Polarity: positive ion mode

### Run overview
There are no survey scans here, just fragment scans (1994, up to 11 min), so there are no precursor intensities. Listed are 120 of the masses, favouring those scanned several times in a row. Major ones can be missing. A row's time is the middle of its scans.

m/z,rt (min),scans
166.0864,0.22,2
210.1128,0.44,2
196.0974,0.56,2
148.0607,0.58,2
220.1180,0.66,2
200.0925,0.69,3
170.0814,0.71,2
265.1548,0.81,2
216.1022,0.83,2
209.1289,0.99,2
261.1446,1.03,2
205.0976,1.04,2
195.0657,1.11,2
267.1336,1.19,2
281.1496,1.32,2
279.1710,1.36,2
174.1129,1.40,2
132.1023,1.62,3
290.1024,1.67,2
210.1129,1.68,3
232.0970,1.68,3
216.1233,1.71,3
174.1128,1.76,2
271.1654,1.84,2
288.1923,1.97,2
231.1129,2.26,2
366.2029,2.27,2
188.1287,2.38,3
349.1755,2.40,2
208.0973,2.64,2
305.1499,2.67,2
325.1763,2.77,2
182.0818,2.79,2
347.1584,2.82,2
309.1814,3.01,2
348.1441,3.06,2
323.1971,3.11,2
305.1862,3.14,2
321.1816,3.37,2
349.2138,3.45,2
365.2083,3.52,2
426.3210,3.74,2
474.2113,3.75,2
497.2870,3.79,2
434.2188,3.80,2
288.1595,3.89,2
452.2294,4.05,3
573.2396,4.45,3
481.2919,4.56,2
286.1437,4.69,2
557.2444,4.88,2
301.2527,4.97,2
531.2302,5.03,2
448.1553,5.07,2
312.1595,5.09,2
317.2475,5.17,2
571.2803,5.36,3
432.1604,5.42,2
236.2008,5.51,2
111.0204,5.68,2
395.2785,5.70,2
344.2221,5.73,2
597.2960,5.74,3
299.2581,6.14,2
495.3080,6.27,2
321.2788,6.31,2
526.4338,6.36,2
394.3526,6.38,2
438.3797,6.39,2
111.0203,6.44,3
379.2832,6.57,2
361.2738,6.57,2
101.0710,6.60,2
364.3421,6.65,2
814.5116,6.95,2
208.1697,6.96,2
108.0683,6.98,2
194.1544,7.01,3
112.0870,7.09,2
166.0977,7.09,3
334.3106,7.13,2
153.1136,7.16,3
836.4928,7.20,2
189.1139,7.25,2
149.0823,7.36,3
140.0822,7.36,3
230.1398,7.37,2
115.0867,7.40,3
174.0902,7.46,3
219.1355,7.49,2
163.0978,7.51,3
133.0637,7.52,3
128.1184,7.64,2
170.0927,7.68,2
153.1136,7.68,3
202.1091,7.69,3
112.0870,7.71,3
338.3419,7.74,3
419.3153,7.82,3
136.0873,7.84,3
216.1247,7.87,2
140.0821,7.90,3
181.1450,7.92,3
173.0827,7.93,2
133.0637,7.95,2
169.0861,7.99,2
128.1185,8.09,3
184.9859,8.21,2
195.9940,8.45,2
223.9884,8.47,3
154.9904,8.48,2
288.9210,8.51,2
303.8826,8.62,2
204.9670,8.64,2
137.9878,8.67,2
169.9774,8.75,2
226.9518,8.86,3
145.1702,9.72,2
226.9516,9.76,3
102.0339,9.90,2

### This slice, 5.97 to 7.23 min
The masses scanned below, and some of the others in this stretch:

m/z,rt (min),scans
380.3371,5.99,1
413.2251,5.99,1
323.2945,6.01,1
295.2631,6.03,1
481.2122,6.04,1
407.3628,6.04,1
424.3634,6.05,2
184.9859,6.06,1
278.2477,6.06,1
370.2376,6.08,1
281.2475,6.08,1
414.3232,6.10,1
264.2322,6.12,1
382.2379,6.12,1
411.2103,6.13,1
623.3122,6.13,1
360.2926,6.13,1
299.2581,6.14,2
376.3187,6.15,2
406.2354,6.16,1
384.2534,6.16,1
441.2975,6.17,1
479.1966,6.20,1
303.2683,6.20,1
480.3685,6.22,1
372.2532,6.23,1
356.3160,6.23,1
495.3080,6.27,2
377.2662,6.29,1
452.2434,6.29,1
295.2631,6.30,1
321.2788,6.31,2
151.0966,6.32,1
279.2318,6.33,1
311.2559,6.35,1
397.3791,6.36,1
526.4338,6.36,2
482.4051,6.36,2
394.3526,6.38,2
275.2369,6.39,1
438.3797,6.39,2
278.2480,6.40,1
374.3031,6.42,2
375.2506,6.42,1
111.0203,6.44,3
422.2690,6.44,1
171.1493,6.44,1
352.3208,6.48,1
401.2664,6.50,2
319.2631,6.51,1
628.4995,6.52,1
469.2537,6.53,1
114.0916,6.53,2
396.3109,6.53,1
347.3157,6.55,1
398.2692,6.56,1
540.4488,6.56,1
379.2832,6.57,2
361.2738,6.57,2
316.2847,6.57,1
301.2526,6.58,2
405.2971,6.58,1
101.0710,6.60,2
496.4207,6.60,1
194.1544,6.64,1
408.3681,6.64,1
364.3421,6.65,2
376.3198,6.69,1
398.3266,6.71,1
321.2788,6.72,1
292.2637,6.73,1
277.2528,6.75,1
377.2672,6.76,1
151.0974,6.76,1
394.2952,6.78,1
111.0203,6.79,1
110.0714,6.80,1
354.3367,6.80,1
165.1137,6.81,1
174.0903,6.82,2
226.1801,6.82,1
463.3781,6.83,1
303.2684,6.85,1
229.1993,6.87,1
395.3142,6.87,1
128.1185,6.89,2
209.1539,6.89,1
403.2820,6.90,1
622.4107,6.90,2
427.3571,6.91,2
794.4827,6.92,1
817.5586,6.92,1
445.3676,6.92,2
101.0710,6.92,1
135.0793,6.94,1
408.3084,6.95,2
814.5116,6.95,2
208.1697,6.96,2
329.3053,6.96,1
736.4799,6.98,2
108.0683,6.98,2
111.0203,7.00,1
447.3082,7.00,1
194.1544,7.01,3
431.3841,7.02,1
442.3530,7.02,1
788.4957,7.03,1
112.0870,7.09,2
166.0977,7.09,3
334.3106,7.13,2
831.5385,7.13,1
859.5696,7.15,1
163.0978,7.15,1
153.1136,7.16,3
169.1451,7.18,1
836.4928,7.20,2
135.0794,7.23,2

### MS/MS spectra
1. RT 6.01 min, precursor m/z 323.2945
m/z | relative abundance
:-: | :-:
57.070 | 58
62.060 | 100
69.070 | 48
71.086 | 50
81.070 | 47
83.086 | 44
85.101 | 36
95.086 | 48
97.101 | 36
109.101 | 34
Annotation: Ion formula C21H39O2+; adduct and structure open. Class: Fatty Acyls.
Fragment ions: 57.070 C4H9+; 69.070 C5H9+; 71.086 C5H11+; 81.070 C6H9+; 83.086 C6H11+; 85.101 C6H13+; 95.086 C7H11+; 97.101 C7H13+; 109.101 C8H13+

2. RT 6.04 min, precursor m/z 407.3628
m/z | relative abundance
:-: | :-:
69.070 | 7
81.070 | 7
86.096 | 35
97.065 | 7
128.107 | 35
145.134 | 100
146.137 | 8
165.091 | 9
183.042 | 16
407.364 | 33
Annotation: C25H47N2O2+; most likely C25H46N2O2 as [M+H]+. No structure assigned.
Fragment ions: 69.070 C5H9+; 81.070 C6H9+; 86.096 C5H12N+; 97.065 C6H9O+; 128.107 C7H14NO+; 145.134 C7H17N2O+; 165.091 C10H13O2+; 407.364 precursor

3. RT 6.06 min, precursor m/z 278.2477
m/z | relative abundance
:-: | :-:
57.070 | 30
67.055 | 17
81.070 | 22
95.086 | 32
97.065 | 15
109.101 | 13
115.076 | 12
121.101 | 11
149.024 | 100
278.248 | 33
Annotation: Ion formula probably C18H32NO+.
Fragment ions: 57.070 C4H9+; 67.055 C5H7+; 81.070 C6H9+ (loss of C12H23NO); 95.086 C7H11+ (loss of C11H21NO); 97.065 C6H9O+ (loss of C12H23N); 109.101 C8H13+ (loss of C10H19NO); 121.101 C9H13+ (loss of C9H19NO); 278.248 precursor

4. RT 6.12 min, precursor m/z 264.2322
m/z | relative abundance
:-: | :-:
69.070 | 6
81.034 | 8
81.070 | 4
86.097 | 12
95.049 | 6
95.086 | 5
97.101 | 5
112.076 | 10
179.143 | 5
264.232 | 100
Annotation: Tentatively the lipid FA 12:2 amide of piperidine (C17H29NO, [M+H]+).
Fragment ions: 69.070 C5H9+ (loss of C12H21NO); 81.034 C5H5O+ (loss of C12H25N); 81.070 C6H9+ (loss of C11H21NO); 86.097 C5H12N+ (loss of C12H18O); 95.049 C6H7O+ (loss of C11H23N); 95.086 C7H11+ (loss of C10H19NO); 97.101 C7H13+ (loss of C10H17NO); 112.076 C6H10NO+ (loss of C11H20); 179.143 C12H19O+ (loss of C5H11N); 264.232 precursor

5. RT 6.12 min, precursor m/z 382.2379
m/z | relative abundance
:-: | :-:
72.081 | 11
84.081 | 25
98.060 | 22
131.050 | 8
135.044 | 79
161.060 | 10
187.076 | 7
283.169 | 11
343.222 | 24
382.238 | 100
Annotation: [M+H]+ of C24H31NO3; a weak lead is O=C(C=CC=CCCCCCCC=Cc1ccc2c(c1)OCO2)N1CCCC1 or something close to it.
Fragment ions: 72.081 C4H10N+; 84.081 C5H10N+; 98.060 C5H8NO+; 131.050 C9H7O+; 135.044 C8H7O2+; 161.060 C10H9O2+; 187.076 C12H11O2+ (loss of C12H21NO); 283.169 C19H23O2+ (loss of C5H9NO); 382.238 precursor
Candidates for C24H31NO3 [M+H]+, with the chance of each: 19% O=C(C=CC=CCCCCCCC=Cc1ccc2c(c1)OCO2)N1CCCC1; 4% CC(C)CNC(=O)C=CC=CC=CCCCCC=Cc1ccc2c(c1)OCO2 (in silico); 77% other

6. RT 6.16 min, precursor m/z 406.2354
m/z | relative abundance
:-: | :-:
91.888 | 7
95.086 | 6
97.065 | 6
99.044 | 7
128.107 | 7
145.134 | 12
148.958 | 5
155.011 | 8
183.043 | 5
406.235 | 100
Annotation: Ion formula C24H33NNaO3+; adduct and structure open. This ion alone may not settle the call.
Fragment ions: 95.086 C7H11+; 97.065 C6H9O+; 99.044 C5H7O2+; 128.107 C7H14NO+; 183.043 C10H8NaO2+; 406.235 precursor

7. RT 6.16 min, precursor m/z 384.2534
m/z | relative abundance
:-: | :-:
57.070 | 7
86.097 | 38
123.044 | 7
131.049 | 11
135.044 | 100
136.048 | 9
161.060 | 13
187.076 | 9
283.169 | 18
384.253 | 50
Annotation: Putatively guineensine (C24H33NO3, [M+H]+): CC(C)CNC(=O)C=CC=CCCCCCCC=Cc1ccc2c(c1)OCO2 Chain isomers are possible.
Fragment ions: 57.070 C4H9+; 86.097 C5H12N+; 123.044 C7H7O2+; 131.049 C9H7O+; 135.044 C8H7O2+; 161.060 C10H9O2+; 187.076 C12H11O2+ (loss of C12H23NO); 283.169 C19H23O2+ (loss of C5H11NO); 384.253 precursor

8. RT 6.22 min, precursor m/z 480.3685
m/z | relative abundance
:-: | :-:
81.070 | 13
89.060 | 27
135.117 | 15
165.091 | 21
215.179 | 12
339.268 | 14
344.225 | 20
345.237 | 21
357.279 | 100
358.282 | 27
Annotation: Ion formula probably C28H50NO5+. Some main peaks are unassigned, so the spectrum may be mixed.

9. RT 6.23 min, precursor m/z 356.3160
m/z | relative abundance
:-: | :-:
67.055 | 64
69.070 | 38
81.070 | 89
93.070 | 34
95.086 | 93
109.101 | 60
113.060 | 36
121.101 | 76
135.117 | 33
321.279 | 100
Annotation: C21H42NO3+; most likely C21H38O3 as [M+NH4]+. No structure assigned.
Fragment ions: 67.055 C5H7+; 69.070 C5H9+; 81.070 C6H9+; 93.070 C7H9+; 95.086 C7H11+; 109.101 C8H13+; 113.060 C6H9O2+; 121.101 C9H13+; 135.117 C10H15+; 321.279 C21H37O2+ (loss of H2O + NH3)
Candidates for C21H38O3 [M+NH4]+, with the chance of each: 10% 1,2-dihydroxyhenicosa-12,15-dien-4-one, CCCCCC=CCC=CCCCCCCCC(=O)CC(O)CO; 4% 18-oxononadec-11-en-7-yl acetate, CCCCCCC(CCCC=CCCCCCC(C)=O)OC(C)=O; 86% other

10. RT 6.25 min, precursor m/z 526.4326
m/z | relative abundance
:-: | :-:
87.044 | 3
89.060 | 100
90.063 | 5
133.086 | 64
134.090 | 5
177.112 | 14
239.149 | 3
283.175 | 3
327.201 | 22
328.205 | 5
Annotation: C27H60NO8+; most likely C27H56O8 as [M+NH4]+. No structure assigned.
Fragment ions: 327.201 C14H31O8+ (loss of C13H29N)
Candidates for C27H56O8 [M+NH4]+, with the chance of each: 19% CCCCCCCCCCCCCOCCOCCOCCOCCOCCOCCOCCO; 10% CCCCCCCCCCCC(C)OCCOCCOCCOCCOCCOCCOCCO (in silico); 71% other

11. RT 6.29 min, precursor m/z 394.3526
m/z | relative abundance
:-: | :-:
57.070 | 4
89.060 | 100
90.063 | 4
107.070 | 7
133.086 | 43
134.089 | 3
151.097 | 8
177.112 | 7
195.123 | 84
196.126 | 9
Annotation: C21H48NO5+; most likely C21H44O5 as [M+NH4]+. No structure assigned.
Fragment ions: 107.070 C4H11O3+; 151.097 C6H15O4+; 195.123 C8H19O5+ (loss of C13H29N)
Candidates for C21H44O5 [M+NH4]+, with the chance of each: 13% 2-[2-[2-(2-tridecoxyethoxy)ethoxy]ethoxy]ethanol, CCCCCCCCCCCCCOCCOCCOCCOCCO; 6% 2-[2-[2-(2-tridecan-7-yloxyethoxy)ethoxy]ethoxy]ethanol, CCCCCCC(CCCCCC)OCCOCCOCCOCCO; 4% CCCCCCCCCCCC(C)OCCOCCOCCOCCO (in silico); 77% other

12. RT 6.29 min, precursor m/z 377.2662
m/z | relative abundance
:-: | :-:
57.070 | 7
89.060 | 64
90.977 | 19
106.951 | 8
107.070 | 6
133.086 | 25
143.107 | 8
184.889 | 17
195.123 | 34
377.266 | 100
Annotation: Ion formula C21H38NaO4+; adduct and structure open. This ion alone may not settle the call.
Fragment ions: 57.070 C4H9+; 107.070 C4H11O3+; 143.107 C8H15O2+; 377.266 precursor

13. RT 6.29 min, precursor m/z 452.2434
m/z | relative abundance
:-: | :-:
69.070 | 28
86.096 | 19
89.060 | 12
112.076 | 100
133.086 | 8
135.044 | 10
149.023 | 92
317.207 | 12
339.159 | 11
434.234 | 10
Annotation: Formula only (level 4): ion C27H34NO5+; adduct uncertain.
Fragment ions: 69.070 C5H9+; 86.096 C5H12N+; 112.076 C6H10NO+; 135.044 C8H7O2+; 149.023 C8H5O3+; 339.159 C21H23O4+ (loss of C6H11NO); 434.234 C27H32NO4+ (loss of H2O)

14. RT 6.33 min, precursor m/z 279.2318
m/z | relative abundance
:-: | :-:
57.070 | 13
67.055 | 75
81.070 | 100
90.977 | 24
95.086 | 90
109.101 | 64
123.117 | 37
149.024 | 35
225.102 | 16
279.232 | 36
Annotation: Ion formula C18H31O2+; adduct and structure open. May be an in-source fragment.
Fragment ions: 57.070 C4H9+; 67.055 C5H7+; 81.070 C6H9+ (loss of C12H22O2); 95.086 C7H11+ (loss of C11H20O2); 109.101 C8H13+ (loss of C10H18O2); 123.117 C9H15+ (loss of C9H16O2); 279.232 precursor

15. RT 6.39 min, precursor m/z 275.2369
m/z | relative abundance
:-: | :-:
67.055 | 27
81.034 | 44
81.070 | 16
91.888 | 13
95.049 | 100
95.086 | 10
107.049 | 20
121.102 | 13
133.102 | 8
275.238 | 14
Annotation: Ion formula C19H31O+; adduct and structure open.
Fragment ions: 67.055 C5H7+; 81.034 C5H5O+ (loss of C14H26); 81.070 C6H9+ (loss of C13H22O); 95.049 C6H7O+ (loss of C13H24); 95.086 C7H11+ (loss of C12H20O); 107.049 C7H7O+ (loss of C12H24); 121.102 C9H13+ (loss of C10H18O); 133.102 C10H13+ (loss of C9H18O); 275.238 precursor

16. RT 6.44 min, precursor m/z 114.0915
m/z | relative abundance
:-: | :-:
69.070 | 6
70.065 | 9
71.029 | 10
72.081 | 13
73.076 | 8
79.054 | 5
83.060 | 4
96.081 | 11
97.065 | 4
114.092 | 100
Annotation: Ion formula C6H12NO+; adduct and structure open.
Fragment ions: 69.070 C5H9+ (loss of CH3NO); 70.065 C4H8N+ (loss of C2H4O); 72.081 C4H10N+ (loss of C2H2O); 79.054 C6H7+ (loss of H2O + NH3); 96.081 C6H10N+ (loss of H2O); 97.065 C6H9O+ (loss of NH3); 114.092 precursor

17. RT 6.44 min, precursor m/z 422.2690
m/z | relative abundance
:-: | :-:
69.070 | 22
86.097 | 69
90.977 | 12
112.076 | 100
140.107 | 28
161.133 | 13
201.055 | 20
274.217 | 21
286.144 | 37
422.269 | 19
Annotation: C27H36NO3+; most likely C27H35NO3 as [M+H]+. No structure assigned.
Fragment ions: 69.070 C5H9+; 86.097 C5H12N+; 112.076 C6H10NO+; 140.107 C8H14NO+; 161.133 C12H17+; 201.055 C12H9O3+; 274.217 C18H28NO+ (loss of C9H8O2); 286.144 C17H20NO3+ (loss of C10H16); 422.269 precursor
Candidates for C27H35NO3 [M+H]+, with the chance of each: 10% CC(C)=CCCC1=CCC(C=Cc2ccc3c(c2)OCO3)C(C(=O)N2CCCCC2)C1 (in silico); 90% other

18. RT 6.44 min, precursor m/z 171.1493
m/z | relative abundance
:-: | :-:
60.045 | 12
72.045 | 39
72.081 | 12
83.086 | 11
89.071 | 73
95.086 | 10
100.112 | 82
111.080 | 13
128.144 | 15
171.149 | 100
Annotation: C9H19N2O+; most likely C9H18N2O as [M+H]+. No structure assigned.
Fragment ions: 60.045 C2H6NO+ (loss of C7H13N); 72.045 C3H6NO+ (loss of C6H13N); 72.081 C4H10N+ (loss of C5H9NO); 83.086 C6H11+ (loss of C3H8N2O); 89.071 C3H9N2O+ (loss of C6H10); 95.086 C7H11+ (loss of C2H8N2O); 100.112 C6H14N+ (loss of C3H5NO); 111.080 C7H11O+ (loss of C2H8N2); 128.144 C8H18N+ (loss of HNCO); 171.149 precursor
Candidates for C9H18N2O [M+H]+, with the chance of each: 4% 3-amino-N-cyclohexylpropanamide, NCCC(=O)NC1CCCCC1; 4% 1-Cyclohexyl-3-ethylurea, CCNC(=O)NC1CCCCC1; 3% 2-amino-N-cyclohexylpropanamide, CC(N)C(=O)NC1CCCCC1; 89% other

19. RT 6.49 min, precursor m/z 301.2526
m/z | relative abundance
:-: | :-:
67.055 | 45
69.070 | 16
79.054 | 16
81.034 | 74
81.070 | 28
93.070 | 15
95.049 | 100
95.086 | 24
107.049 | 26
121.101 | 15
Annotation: Ion formula C21H33O+; adduct and structure open.
Fragment ions: 67.055 C5H7+; 69.070 C5H9+; 79.054 C6H7+; 81.034 C5H5O+; 81.070 C6H9+; 93.070 C7H9+; 95.049 C6H7O+; 95.086 C7H11+; 107.049 C7H7O+ (loss of C14H26); 121.101 C9H13+ (loss of C12H20O)

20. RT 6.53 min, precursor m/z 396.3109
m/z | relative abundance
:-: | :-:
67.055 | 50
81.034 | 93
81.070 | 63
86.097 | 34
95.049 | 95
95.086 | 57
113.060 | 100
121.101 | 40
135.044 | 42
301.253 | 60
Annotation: Ion formula C23H42NO4+; adduct and structure open.
Fragment ions: 67.055 C5H7+; 81.034 C5H5O+; 81.070 C6H9+; 95.049 C6H7O+; 95.086 C7H11+; 113.060 C6H9O2+; 121.101 C9H13+; 135.044 C8H7O2+; 301.253 C21H33O+

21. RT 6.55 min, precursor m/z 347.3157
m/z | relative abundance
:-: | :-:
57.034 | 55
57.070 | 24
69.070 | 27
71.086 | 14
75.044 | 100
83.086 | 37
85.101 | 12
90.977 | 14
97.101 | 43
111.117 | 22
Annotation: C20H43O4+; most likely C20H42O4 as [M+H]+. No structure assigned.
Fragment ions: 57.034 C3H5O+; 57.070 C4H9+; 69.070 C5H9+; 71.086 C5H11+; 75.044 C3H7O2+; 83.086 C6H11+; 85.101 C6H13+; 97.101 C7H13+; 111.117 C8H15+
Candidates for C20H42O4 [M+H]+, with the chance of each: 5% 3-(2-hydroxyheptadecoxy)propane-1,2-diol, CCCCCCCCCCCCCCCC(O)COCC(O)CO; 5% 1-O-(2R-methoxy-hexadecyl)-glycerol, CCCCCCCCCCCCCCC(COCC(O)CO)OC; 90% other

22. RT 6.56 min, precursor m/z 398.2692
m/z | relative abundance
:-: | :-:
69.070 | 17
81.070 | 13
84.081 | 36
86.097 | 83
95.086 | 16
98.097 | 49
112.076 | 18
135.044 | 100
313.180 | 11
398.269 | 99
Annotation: C25H36NO3+; most likely C25H35NO3 as [M+H]+. No structure assigned.
Fragment ions: 69.070 C5H9+; 81.070 C6H9+; 84.081 C5H10N+; 86.097 C5H12N+; 95.086 C7H11+; 98.097 C6H12N+; 112.076 C6H10NO+; 135.044 C8H7O2+; 313.180 C20H25O3+ (loss of C5H11N); 398.269 precursor
Candidates for C25H35NO3 [M+H]+, with the chance of each: 48% O=C(C=CCCCCCCCCC=Cc1ccc2c(c1)OCO2)N1CCCCC1; 52% other

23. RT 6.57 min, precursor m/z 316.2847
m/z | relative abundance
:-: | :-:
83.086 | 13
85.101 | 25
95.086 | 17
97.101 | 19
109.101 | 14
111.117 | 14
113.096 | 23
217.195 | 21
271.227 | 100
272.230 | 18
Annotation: Ion formula C18H38NO3+; adduct and structure open.
Fragment ions: 83.086 C6H11+; 85.101 C6H13+; 95.086 C7H11+; 97.101 C7H13+; 109.101 C8H13+; 111.117 C8H15+; 113.096 C7H13O+; 217.195 C16H25+; 271.227 C16H31O3+ (loss of C2H7N)

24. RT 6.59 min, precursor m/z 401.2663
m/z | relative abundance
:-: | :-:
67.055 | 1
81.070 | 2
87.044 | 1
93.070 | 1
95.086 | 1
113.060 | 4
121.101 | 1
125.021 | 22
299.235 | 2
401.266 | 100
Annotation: C23H38NaO4+; most likely C23H38O4 as [M+Na]+. No structure assigned.
Fragment ions: 67.055 C5H7+; 81.070 C6H9+; 87.044 C4H7O2+; 93.070 C7H9+; 95.086 C7H11+; 113.060 C6H9O2+; 125.021 C4H6NaO3+; 299.235 C19H32NaO+ (loss of C4H6O3); 401.266 precursor
Candidates for C23H38O4 [M+Na]+, with the chance of each: 11% Persenone A, CCCCCC=CCC=CCCCCCC=CC(=O)CC(O)COC(C)=O; 8% CCC=CC=CC=CCCCCCCCCC1(C)CC(C)(CC(=O)O)OO1; 81% other

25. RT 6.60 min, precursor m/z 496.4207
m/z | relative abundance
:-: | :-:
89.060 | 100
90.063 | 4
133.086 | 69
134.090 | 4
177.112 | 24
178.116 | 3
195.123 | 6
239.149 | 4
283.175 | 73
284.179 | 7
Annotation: C26H58NO7+; most likely C26H54O7 as [M+NH4]+. No structure assigned.
Fragment ions: 195.123 C8H19O5+; 283.175 C12H27O7+

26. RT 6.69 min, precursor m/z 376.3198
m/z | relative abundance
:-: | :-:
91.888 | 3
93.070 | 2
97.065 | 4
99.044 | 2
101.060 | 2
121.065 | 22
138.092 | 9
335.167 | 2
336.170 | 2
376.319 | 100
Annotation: Level 3: C24H41NO2 | [M+H]+ | CCCCCCCCCCCCCCCC(=O)NCCc1ccc(O)cc1 or isomer The spectrum does not place double bonds or branches.
Fragment ions: 121.065 C8H9O+; 138.092 C8H12NO+; 376.319 precursor

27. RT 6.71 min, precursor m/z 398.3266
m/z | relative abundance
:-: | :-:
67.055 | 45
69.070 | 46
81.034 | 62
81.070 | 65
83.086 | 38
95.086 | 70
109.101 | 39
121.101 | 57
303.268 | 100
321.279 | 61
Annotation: C23H44NO4+; most likely C23H40O4 as [M+NH4]+. No structure assigned.
Fragment ions: 67.055 C5H7+; 69.070 C5H9+; 81.034 C5H5O+; 81.070 C6H9+; 83.086 C6H11+; 95.086 C7H11+; 109.101 C8H13+; 121.101 C9H13+; 303.268 C21H35O+; 321.279 C21H37O2+ (loss of C2H7NO2)
Candidates for C23H40O4 [M+NH4]+, with the chance of each: 20% Persin, CCCCCC=CCC=CCCCCCCCC(=O)CC(O)COC(C)=O; 80% other

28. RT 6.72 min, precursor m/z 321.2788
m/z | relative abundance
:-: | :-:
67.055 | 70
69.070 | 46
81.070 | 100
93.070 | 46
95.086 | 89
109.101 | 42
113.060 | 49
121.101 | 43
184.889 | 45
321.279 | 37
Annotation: Ion formula C21H37O2+; adduct and structure open.
Fragment ions: 67.055 C5H7+; 69.070 C5H9+; 81.070 C6H9+; 93.070 C7H9+; 95.086 C7H11+; 109.101 C8H13+; 113.060 C6H9O2+; 121.101 C9H13+; 321.279 precursor

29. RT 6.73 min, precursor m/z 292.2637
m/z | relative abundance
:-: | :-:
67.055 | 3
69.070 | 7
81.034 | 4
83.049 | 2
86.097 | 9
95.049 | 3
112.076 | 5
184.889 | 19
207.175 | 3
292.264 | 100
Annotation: Ion formula probably C19H34NO+.
Fragment ions: 67.055 C5H7+; 69.070 C5H9+; 81.034 C5H5O+; 83.049 C5H7O+; 86.097 C5H12N+; 95.049 C6H7O+ (loss of C13H27N); 112.076 C6H10NO+ (loss of C13H24); 207.175 C14H23O+ (loss of C5H11N); 292.264 precursor

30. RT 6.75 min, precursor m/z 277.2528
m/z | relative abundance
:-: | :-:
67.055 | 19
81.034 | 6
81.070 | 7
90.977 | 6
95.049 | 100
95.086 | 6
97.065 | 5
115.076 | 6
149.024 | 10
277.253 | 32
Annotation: Ion formula C19H33O+; adduct and structure open.
Fragment ions: 67.055 C5H7+; 81.034 C5H5O+ (loss of C14H28); 81.070 C6H9+ (loss of C13H24O); 95.049 C6H7O+ (loss of C13H26); 95.086 C7H11+ (loss of C12H22O); 97.065 C6H9O+ (loss of C13H24); 277.253 precursor
Candidates, with the chance of each: 8% 1-(furan-2-yl)pentadecan-1-ol, CCCCCCCCCCCCCCC(O)c1ccco1 as [M+H-H2O]+; 6% 2-[(E)-pentadec-1-enyl]furan, CCCCCCCCCCCCCC=Cc1ccco1 as [M+H]+; 86% other

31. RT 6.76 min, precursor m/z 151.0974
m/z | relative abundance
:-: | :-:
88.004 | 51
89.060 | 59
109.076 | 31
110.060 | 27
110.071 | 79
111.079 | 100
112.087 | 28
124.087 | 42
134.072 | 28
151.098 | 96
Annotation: Ion formula C7H11N4+; adduct and structure open.
Fragment ions: 109.076 C6H9N2+ (loss of CH2N2); 110.071 C5H8N3+ (loss of C2H3N); 112.087 C5H10N3+ (loss of C2HN); 124.087 C6H10N3+ (loss of HCN); 134.072 C7H8N3+ (loss of NH3); 151.098 precursor

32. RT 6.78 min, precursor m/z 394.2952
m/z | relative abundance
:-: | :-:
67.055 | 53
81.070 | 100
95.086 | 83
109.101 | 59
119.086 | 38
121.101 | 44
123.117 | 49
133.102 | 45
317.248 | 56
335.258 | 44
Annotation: Ion formula C23H40NO4+; adduct and structure open.
Fragment ions: 67.055 C5H7+; 81.070 C6H9+; 95.086 C7H11+; 109.101 C8H13+; 119.086 C9H11+; 121.101 C9H13+; 123.117 C9H15+; 133.102 C10H13+; 317.248 C21H33O2+ (loss of C2H7NO2); 335.258 C21H35O3+ (loss of C2H5NO)

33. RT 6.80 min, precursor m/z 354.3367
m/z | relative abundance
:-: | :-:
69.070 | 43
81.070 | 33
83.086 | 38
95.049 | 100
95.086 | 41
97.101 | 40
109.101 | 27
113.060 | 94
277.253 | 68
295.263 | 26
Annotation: C22H44NO2+; most likely C22H40O2 as [M+NH4]+. No structure assigned.
Fragment ions: 69.070 C5H9+; 81.070 C6H9+; 83.086 C6H11+; 95.049 C6H7O+; 95.086 C7H11+; 97.101 C7H13+; 109.101 C8H13+; 113.060 C6H9O2+; 277.253 C19H33O+; 295.263 C19H35O2+ (loss of C3H9N)

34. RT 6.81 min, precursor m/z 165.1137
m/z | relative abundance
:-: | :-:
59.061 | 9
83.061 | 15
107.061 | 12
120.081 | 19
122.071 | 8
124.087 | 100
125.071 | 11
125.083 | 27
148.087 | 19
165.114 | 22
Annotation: Ion formula C8H13N4+; adduct and structure open.
Fragment ions: 59.061 C2H7N2+ (loss of C6H6N2); 83.061 C4H7N2+ (loss of C4H6N2); 107.061 C6H7N2+ (loss of C2H6N2); 122.071 C6H8N3+ (loss of C2H5N); 124.087 C6H10N3+ (loss of C2H3N); 125.083 C5H9N4+ (loss of C3H4); 148.087 C8H10N3+ (loss of NH3); 165.114 precursor

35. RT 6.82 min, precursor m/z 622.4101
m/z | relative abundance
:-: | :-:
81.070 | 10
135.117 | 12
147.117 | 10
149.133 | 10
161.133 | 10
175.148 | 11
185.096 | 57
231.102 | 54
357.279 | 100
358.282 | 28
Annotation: C38H56NO6+; most likely C38H52O6 as [M+NH4]+. No structure assigned.
Fragment ions: 81.070 C6H9+; 135.117 C10H15+; 147.117 C11H15+; 149.133 C11H17+; 161.133 C12H17+; 175.148 C13H19+; 185.096 C13H13O+; 231.102 C14H15O3+; 357.279 C24H37O2+
Candidates for C38H52O6 [M+NH4]+, with the chance of each: 9% COc1ccc2cc(C(C)C(=O)OC3CCC4(C)C(C3)CC(O)C3C4CCC4(C)C(C(C)CCC(=O)O)CCC34)ccc2c1 (in silico); 3% COc1ccc2cc(C(C)C(=O)OC3CCC4(C)C(CCC5C4CC(O)C4(C)C(C(C)CCC(=O)O)CCC54)C3)ccc2c1 (in silico); 88% other

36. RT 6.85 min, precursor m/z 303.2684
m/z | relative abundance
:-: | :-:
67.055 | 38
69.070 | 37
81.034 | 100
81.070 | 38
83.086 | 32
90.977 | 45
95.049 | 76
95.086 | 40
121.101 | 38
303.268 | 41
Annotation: Ion formula C21H35O+; adduct and structure open.
Fragment ions: 67.055 C5H7+; 69.070 C5H9+; 81.034 C5H5O+; 81.070 C6H9+; 83.086 C6H11+; 95.049 C6H7O+; 95.086 C7H11+; 121.101 C9H13+ (loss of C12H22O); 303.268 precursor

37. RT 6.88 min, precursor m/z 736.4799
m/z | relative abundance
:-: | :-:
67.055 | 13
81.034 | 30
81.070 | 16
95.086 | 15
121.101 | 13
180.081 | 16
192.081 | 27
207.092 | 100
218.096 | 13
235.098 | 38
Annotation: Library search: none. Formula: undetermined. Low-mass fragments fit 121.101 C9H13+, 95.086 C7H11+, 81.070 C6H9+, 81.034 C5H5O+, 67.055 C5H7+.

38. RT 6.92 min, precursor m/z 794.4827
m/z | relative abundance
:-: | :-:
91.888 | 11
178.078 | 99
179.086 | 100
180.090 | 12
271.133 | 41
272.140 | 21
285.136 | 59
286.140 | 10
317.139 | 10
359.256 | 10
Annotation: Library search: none. Formula: undetermined.

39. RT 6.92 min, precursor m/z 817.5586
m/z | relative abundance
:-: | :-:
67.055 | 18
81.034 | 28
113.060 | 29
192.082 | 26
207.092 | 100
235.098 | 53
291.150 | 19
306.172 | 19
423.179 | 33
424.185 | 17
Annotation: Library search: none. Formula: undetermined. Low-mass fragments fit 113.060 C6H9O2+, 81.034 C5H5O+, 67.055 C5H7+.

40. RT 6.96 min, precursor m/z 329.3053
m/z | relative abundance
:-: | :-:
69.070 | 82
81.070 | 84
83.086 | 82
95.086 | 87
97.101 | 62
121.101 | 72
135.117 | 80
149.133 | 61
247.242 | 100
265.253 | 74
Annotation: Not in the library, but it fragments like MG 18:1 offset by -27.9949 = -CO. (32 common, 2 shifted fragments) Ion C20H41O3+, neutral C20H40O3.
Fragment ions: 69.070 C5H9+; 81.070 C6H9+; 83.086 C6H11+; 95.086 C7H11+; 97.101 C7H13+; 121.101 C9H13+; 135.117 C10H15+; 149.133 C11H17+; 247.242 C18H31+; 265.253 C18H33O+

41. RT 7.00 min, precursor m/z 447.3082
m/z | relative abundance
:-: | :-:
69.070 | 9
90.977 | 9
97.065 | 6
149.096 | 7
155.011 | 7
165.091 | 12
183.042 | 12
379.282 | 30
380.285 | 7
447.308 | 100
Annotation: Ion formula probably C25H44NaO5+.
Fragment ions: 69.070 C5H9+; 97.065 C6H9O+; 149.096 C10H13O+; 165.091 C10H13O2+; 379.282 C21H40NaO4+ (loss of C4H4O); 447.308 precursor

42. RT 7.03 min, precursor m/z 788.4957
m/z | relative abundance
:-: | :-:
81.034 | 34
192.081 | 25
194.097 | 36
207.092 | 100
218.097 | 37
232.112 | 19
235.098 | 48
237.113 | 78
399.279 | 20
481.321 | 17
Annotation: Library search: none. Formula: undetermined. Low-mass fragments fit 81.034 C5H5O+.

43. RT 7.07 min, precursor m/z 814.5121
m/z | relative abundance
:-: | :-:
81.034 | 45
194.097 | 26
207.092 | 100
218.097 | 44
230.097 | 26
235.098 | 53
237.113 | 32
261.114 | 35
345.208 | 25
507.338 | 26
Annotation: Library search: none. Formula: undetermined. Low-mass fragments fit 81.034 C5H5O+.

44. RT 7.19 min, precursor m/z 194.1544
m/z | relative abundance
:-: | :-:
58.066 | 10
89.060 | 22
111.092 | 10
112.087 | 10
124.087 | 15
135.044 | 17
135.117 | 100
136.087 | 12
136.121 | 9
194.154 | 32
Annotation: Ion formula probably C12H20NO+. This ion alone may not settle the call.
Fragment ions: 58.066 C3H8N+ (loss of C9H12O); 135.117 C10H15+ (loss of C2H5NO); 194.154 precursor

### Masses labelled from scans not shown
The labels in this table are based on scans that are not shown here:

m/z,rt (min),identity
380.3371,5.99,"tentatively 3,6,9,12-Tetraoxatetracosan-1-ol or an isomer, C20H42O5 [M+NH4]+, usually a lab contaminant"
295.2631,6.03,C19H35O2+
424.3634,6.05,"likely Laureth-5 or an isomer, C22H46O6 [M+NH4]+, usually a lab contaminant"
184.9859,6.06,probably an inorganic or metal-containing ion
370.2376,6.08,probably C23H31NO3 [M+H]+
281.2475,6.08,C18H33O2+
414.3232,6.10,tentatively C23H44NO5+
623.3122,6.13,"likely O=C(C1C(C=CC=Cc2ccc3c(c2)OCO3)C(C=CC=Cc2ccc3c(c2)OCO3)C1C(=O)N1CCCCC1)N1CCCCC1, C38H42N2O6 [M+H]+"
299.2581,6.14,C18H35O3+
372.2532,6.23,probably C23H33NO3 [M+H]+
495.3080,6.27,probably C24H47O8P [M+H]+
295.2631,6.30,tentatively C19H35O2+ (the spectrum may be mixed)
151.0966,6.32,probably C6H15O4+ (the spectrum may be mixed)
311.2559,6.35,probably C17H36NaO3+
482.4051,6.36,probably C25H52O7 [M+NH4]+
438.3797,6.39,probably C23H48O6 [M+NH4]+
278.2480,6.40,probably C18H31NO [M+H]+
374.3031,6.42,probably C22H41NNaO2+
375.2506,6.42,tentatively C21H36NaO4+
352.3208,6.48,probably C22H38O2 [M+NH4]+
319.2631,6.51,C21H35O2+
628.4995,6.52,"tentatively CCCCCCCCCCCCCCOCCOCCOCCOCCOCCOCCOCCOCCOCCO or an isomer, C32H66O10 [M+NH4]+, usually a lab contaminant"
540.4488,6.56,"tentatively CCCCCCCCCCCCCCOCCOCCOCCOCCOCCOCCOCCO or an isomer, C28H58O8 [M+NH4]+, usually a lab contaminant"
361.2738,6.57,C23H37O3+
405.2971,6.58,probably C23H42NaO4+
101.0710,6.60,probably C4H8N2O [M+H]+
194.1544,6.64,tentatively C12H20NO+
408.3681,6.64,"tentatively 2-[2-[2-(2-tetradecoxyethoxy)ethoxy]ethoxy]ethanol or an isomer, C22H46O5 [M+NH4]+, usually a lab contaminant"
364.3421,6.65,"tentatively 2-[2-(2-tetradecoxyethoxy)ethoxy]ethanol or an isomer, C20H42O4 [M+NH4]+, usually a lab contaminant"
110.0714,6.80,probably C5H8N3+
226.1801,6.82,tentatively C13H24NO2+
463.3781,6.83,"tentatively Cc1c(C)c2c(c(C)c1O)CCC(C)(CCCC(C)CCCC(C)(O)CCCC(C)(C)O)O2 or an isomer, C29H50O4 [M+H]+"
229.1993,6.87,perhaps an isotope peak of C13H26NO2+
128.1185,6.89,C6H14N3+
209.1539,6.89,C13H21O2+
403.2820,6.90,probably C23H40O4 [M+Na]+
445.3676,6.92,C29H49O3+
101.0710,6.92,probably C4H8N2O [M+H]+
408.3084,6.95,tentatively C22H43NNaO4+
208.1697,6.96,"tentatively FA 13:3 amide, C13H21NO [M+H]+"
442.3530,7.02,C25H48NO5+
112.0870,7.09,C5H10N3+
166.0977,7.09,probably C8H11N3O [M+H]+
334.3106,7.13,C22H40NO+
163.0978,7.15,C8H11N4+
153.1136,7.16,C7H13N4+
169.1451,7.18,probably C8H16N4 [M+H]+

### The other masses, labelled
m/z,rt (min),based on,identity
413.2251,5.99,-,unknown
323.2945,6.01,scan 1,C21H39O2+
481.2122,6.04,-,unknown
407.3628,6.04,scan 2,probably C25H46N2O2 [M+H]+
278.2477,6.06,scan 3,tentatively C18H32NO+
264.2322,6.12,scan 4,"tentatively FA 12:2 amide of piperidine, C17H29NO [M+H]+"
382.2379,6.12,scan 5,"tentatively O=C(C=CC=CCCCCCCC=Cc1ccc2c(c1)OCO2)N1CCCC1 or an isomer, C24H31NO3 [M+H]+"
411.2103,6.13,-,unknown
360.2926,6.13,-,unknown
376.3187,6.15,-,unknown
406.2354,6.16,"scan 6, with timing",probably [M+Na]+ of the molecule that gives 384.2534 (putatively guineensine or an isomer)
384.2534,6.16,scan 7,"putatively guineensine or an isomer, C24H33NO3 [M+H]+"
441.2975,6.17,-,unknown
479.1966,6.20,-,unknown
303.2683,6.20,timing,probably [M+H-2H2O]+ of the molecule that gives 356.3160 (C21H38O3)
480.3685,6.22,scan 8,tentatively C28H50NO5+ (the spectrum may be mixed)
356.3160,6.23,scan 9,probably C21H38O3 [M+NH4]+
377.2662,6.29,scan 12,probably C21H38NaO4+
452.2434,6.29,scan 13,C27H34NO5+
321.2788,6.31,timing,probably [M+H-H2O]+ of the molecule that gives 356.3160 (C21H38O3)
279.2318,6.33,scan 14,C18H31O2+
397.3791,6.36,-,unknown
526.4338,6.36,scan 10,probably C27H56O8 [M+NH4]+
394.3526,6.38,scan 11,probably C21H44O5 [M+NH4]+
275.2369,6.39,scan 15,C19H31O+
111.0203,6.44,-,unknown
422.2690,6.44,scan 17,probably C27H35NO3 [M+H]+
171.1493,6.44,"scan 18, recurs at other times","probably C9H18N2O [M+H]+ (perhaps background, or a peak's tail)"
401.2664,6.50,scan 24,probably C23H38O4 [M+Na]+
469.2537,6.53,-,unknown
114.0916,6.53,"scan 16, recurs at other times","C6H12NO+ (perhaps background, or a peak's tail)"
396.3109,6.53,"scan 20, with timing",probably [M+NH4]+ of the molecule that gives 401.2664 (C23H38O4)
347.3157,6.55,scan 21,probably C20H42O4 [M+H]+
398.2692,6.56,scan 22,probably C25H35NO3 [M+H]+
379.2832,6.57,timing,probably [M+H]+ of the molecule that gives 401.2664 (C23H38O4)
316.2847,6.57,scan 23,C18H38NO3+
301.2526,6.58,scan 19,C21H33O+
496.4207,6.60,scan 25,"probably C26H54O7 [M+NH4]+, in a PEG-type series, so probably a contaminant"
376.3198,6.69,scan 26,"tentatively CCCCCCCCCCCCCCCC(=O)NCCc1ccc(O)cc1 or an isomer, C24H41NO2 [M+H]+"
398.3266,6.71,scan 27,probably C23H40O4 [M+NH4]+
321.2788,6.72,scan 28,C21H37O2+
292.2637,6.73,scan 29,tentatively C19H34NO+
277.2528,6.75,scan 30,C19H33O+
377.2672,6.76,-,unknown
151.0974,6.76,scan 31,C7H11N4+
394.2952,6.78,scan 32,C23H40NO4+
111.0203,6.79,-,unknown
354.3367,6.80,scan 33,probably C22H40O2 [M+NH4]+
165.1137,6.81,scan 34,C8H13N4+
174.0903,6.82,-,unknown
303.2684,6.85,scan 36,C21H35O+
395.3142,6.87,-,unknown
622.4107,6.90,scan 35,probably C38H52O6 [M+NH4]+
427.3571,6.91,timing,probably [M+H-2H2O]+ of the molecule that gives 463.3781 (C29H50O4)
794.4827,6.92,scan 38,unknown
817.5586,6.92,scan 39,unknown
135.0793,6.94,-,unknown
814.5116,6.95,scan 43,unknown
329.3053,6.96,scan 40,C20H41O3+
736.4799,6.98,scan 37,unknown
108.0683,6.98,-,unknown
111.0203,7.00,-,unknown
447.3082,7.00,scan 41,tentatively C25H44NaO5+
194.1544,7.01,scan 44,tentatively C12H20NO+
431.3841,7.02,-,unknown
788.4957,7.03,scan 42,unknown
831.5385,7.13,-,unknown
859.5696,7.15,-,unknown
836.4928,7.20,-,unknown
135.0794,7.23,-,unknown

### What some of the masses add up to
- At 6.16 min, 2 masses probably come from one molecule, putatively guineensine or an isomer (C24H33NO3): 384.2534 [M+H]+ and 406.2354 [M+Na]+.
- At 6.23 min, 3 masses probably come from one molecule, C21H38O3: 356.3160 [M+NH4]+, 321.2788 [M+H-H2O]+ and 303.2683 [M+H-2H2O]+.
- At 6.50 min, 3 masses probably come from one molecule, C23H38O4: 401.2664 [M+Na]+, 379.2832 [M+H]+ and 396.3109 [M+NH4]+.
- At 6.83 min, 2 masses probably come from one molecule, tentatively Cc1c(C)c2c(c(C)c1O)CCC(C)(CCCC(C)CCCC(C)(O)CCCC(C)(C)O)O2 or an isomer (C29H50O4): 463.3781 [M+H]+ and 427.3571 [M+H-2H2O]+.